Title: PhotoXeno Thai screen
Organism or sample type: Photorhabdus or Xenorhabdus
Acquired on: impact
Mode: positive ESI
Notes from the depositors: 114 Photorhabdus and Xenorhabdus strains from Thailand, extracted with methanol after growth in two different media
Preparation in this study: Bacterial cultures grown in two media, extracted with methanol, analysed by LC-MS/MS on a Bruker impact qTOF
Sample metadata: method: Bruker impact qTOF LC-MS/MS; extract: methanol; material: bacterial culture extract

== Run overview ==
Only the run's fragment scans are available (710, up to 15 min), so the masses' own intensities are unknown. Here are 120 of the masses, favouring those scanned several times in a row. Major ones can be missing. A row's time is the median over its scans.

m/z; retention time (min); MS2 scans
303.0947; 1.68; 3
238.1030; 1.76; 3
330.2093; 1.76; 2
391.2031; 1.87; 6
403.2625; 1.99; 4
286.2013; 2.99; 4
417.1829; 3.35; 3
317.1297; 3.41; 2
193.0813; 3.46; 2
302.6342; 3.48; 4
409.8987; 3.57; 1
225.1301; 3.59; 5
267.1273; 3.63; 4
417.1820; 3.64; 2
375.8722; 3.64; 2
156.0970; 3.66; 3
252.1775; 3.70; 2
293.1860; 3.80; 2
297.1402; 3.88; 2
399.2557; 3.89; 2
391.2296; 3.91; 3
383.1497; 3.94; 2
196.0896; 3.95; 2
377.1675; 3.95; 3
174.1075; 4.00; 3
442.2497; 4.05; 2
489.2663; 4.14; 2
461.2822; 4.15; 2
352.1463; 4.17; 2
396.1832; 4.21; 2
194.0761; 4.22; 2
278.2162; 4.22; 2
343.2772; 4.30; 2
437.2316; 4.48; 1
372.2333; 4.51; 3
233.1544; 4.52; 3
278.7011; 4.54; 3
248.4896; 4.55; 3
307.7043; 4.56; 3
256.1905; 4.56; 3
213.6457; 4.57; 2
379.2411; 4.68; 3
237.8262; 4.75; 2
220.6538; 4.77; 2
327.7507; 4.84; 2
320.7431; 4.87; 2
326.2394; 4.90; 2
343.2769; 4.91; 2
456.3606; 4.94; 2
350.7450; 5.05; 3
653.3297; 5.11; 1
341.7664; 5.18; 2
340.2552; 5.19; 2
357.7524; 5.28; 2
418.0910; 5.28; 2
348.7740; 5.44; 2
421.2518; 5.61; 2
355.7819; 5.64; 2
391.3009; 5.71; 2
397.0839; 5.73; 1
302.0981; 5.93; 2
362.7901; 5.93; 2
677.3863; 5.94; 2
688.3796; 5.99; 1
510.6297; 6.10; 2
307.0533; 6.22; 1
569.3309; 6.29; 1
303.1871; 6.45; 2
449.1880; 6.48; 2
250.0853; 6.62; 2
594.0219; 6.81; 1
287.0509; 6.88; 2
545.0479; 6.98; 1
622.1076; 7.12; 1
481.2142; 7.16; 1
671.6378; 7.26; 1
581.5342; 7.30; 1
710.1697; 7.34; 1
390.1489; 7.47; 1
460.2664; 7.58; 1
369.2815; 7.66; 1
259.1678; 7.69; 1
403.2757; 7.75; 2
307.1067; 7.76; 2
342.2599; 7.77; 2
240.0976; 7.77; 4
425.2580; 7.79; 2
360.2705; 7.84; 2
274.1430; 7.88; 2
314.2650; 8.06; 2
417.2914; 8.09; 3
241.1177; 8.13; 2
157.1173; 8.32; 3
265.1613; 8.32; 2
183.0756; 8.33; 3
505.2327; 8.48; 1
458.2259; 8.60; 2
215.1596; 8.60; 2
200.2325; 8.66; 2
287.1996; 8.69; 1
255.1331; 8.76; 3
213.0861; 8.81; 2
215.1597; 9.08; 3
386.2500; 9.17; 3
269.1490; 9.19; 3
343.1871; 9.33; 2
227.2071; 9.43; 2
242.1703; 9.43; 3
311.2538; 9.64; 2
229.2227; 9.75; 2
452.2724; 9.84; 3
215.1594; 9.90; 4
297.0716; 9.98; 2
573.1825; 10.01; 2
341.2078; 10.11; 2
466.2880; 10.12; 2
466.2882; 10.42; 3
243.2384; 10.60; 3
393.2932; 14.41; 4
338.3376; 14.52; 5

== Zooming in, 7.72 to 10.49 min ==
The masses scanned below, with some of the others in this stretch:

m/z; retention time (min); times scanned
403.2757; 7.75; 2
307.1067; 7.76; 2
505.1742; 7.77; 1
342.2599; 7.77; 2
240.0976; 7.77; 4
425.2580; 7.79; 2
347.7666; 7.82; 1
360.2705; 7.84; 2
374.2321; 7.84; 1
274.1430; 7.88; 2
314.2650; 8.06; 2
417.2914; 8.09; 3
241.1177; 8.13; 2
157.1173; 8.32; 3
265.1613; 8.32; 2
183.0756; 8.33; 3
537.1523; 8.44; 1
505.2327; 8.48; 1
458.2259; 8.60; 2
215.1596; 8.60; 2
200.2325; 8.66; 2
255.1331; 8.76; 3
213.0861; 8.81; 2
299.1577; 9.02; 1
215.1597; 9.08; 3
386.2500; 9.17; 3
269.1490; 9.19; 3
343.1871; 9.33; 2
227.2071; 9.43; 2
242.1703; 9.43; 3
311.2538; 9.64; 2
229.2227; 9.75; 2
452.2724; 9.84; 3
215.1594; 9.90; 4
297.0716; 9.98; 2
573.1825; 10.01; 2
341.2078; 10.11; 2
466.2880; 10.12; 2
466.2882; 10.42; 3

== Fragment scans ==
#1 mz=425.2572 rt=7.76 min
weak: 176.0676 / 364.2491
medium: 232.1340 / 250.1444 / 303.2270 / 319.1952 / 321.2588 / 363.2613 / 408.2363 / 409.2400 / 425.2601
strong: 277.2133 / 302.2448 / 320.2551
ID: Candidate ion formulas, none certain: C22H37N2O6+ 0.17.

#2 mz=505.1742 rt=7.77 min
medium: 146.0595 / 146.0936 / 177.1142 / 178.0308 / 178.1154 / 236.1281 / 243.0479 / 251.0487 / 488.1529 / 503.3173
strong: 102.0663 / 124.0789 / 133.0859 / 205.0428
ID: Likely formula C28H28N2O5S ([M+H]+, ion C28H29N2O5S+). This scan alone may not settle the call. Confidence 0.72.
Peak assignments: 146.0595 C9H8NO+ | 178.0308 C9H8NOS+ | 205.0428 C10H9N2OS+ | 243.0479 C14H11O2S+ | 488.1529 C28H26NO5S+

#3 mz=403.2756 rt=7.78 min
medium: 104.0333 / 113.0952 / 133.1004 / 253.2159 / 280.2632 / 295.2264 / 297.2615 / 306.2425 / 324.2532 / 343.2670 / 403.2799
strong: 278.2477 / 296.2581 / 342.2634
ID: Low-mass fragments fit 104.0333 C3H6NO3+. Candidate ion formulas, none certain: C20H39N2O6+ 0.08.

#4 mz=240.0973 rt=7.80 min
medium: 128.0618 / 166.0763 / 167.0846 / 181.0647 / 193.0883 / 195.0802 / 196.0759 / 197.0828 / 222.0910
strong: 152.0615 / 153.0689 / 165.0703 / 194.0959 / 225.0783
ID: Ion formula probably C15H14NO2+. Confidence 0.73.
Peak assignments: 153.0689 C12H9+ | 165.0703 C13H9+ | 167.0846 C13H11+ | 181.0647 C13H9O+ | 194.0959 C14H12N+ | 195.0802 C14H11O+ | 196.0759 C13H10NO+ | 222.0910 C15H12NO+

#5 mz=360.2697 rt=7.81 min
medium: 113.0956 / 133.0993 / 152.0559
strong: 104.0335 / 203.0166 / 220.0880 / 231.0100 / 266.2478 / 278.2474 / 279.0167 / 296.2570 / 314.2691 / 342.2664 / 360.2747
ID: Losses from the precursor: CH2O2 + H2O to 296.2570. Candidate ion formulas, none certain: C19H38NO5+ 0.27.

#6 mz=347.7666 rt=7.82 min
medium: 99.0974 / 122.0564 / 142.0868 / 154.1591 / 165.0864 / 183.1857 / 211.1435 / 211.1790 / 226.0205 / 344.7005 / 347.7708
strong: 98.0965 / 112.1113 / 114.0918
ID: Low-mass fragments fit 112.1113 C7H14N+, 98.0965 C6H12N+.

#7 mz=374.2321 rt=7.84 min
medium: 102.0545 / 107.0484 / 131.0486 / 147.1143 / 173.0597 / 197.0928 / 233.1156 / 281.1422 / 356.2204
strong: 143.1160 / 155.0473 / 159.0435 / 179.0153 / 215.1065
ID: Ion formula probably C22H32NO4+. Confidence 0.57.
Peak assignments: 102.0545 C4H8NO2+ | 107.0484 C7H7O+ | 131.0486 C9H7O+ | 147.1143 C11H15+ | 155.0473 C11H7O+ | 159.0435 C10H7O2+ | 173.0597 C11H9O2+ | 197.0928 C14H13O+ | 215.1065 C14H15O2+ | 233.1156 C14H17O3+ | 356.2204 C22H30NO3+

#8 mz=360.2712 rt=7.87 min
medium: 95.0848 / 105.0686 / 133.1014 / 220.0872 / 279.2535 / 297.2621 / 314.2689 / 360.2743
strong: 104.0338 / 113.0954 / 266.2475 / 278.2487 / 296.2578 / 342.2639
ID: Likely formula C19H37NO5 ([M+H]+, ion C19H38NO5+). Confidence 0.96.
Peak assignments: 95.0848 C7H11+ | 104.0338 C3H6NO3+ | 105.0686 C8H9+ | 113.0954 C7H13O+ | 133.1014 C10H13+ | 266.2475 C17H32NO+ | 278.2487 C18H32NO+ | 296.2578 C18H34NO2+ | 314.2689 C18H36NO3+ | 342.2639 C19H36NO4+ | 360.2743 C19H38NO5+ precursor
Chance of each structure for C19H37NO5 [M+H]+: 2-amino-3-hydroxy-2-(hydroxymethyl)-12-oxooctadecanoic acid, CCCCCCC(=O)CCCCCCCCC(O)C(N)(CO)C(=O)O (0.43) | CCCCCCCCCCCC=CCC(O)C(O)C(N)(CO)C(=O)O (in silico) (0.03) | something else (0.54)

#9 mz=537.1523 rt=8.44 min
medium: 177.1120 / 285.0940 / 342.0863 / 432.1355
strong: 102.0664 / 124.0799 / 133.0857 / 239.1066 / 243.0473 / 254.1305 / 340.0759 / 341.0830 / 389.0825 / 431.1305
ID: Candidate ion formulas, none certain: C25H29O13+ 0.29; C23H30NaO13+ 0.11; C29H29O8S+ 0.11.

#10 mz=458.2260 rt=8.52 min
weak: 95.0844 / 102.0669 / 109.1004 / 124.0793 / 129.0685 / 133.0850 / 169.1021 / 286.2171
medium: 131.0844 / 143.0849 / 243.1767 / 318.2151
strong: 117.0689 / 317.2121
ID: Level 3: LPE 17:5 | C22H36NO7P | [M+H]+. Double-bond position and branching are not determined.
Peak assignments: 117.0689 C9H9+ | 129.0685 C10H9+ | 131.0844 C10H11+ | 143.0849 C11H11+ | 317.2121 C20H29O3+

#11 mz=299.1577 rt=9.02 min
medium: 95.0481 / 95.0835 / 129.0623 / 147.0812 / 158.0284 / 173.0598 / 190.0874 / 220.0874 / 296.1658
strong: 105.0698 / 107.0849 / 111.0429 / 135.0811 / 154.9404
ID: No confident match or formula.

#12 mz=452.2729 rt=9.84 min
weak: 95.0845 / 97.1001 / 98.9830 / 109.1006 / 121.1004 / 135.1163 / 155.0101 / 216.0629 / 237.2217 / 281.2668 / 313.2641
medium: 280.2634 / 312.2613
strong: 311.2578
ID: Lipid: LPE 16:1 (C21H42NO7P, [M+H]+).
Peak assignments: 280.2634 C18H34NO+ | 311.2578 C19H35O3+

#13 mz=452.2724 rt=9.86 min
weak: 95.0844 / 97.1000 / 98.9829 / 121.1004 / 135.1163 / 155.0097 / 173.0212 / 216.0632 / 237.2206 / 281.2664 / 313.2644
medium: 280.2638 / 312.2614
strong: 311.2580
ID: Fragments are those of a lysophosphatidylethanolamine. Mass fits LPE 16:1, C21H42NO7P, as [M+H]+. The chain is known only by its carbons and double bonds.
Peak assignments: 155.0097 C3H8O5P+ | 280.2638 C18H34NO+ | 311.2580 C19H35O3+

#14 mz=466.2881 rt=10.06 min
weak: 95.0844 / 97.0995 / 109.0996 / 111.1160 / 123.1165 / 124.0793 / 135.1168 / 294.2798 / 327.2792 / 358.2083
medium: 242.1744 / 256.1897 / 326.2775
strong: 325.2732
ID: Level 3: LPE 17:1 | C22H44NO7P | [M+H]+. Double-bond position and branching are not determined.
Peak assignments: 95.0844 C7H11+ | 97.0995 C7H13+ | 242.1744 C13H24NO3+ | 256.1897 C14H26NO3+ | 294.2798 C19H36NO+ | 325.2732 C20H37O3+

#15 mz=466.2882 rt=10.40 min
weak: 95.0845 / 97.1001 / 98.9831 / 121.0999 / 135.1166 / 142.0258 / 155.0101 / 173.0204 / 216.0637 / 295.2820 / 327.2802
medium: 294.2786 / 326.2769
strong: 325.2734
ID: Level 3: LPE 17:1 | C22H44NO7P | [M+H]+. Double-bond position and branching are not determined.
Peak assignments: 95.0845 C7H11+ | 97.1001 C7H13+ | 98.9831 H4O4P+ | 294.2786 C19H36NO+ | 325.2734 C20H37O3+

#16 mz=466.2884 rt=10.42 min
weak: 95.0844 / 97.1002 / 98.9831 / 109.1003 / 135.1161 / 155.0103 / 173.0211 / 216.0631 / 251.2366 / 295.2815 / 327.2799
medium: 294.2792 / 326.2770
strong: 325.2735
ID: lysophosphatidylethanolamine; LPE 17:1; C22H44NO7P; [M+H]+.
Peak assignments: 95.0844 C7H11+ | 98.9831 H4O4P+ | 294.2792 C19H36NO+ | 325.2735 C20H37O3+

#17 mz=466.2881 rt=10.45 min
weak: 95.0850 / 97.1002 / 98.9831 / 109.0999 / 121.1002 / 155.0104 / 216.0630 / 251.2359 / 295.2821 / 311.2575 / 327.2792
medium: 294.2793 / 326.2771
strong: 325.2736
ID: Lipid: LPE 17:1 (C22H44NO7P, [M+H]+). Double-bond position and branching are not determined.
Peak assignments: 294.2793 C19H36NO+ | 325.2736 C20H37O3+

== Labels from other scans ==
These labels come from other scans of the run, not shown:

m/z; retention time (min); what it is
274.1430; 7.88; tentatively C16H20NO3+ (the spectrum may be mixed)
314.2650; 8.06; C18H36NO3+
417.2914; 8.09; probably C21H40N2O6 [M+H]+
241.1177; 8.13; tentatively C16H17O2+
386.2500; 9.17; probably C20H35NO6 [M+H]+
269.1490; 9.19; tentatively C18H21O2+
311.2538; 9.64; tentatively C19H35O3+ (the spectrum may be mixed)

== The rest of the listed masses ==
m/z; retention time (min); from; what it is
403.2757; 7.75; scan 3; unknown
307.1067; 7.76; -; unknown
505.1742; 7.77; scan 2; probably C28H28N2O5S [M+H]+
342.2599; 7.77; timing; probably [M+H-H2O]+ of the molecule that gives 360.2705 (C19H37NO5)
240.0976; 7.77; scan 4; tentatively C15H14NO2+
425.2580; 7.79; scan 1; unknown
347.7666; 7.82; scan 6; unknown
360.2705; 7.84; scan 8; probably C19H37NO5 [M+H]+
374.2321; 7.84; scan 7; tentatively C22H32NO4+
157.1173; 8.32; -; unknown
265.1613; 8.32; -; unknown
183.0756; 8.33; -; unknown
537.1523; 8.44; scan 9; unknown
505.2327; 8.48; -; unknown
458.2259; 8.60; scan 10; LPE 17:5, C22H36NO7P [M+H]+
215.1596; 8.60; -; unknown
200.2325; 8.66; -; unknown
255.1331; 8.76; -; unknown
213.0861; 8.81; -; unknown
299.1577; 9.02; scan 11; unknown
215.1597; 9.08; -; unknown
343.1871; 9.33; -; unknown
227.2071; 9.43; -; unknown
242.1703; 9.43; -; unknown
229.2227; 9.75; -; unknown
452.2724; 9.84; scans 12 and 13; LPE 16:1, C21H42NO7P [M+H]+
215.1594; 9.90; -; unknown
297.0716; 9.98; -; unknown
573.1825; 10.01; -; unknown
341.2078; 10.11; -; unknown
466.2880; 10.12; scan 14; LPE 17:1, C22H44NO7P [M+H]+
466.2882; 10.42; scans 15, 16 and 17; LPE 17:1, C22H44NO7P [M+H]+

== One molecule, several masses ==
- At 7.84 min, 2 masses probably come from one molecule, C19H37NO5: 360.2705 [M+H]+ and 342.2599 [M+H-H2O]+.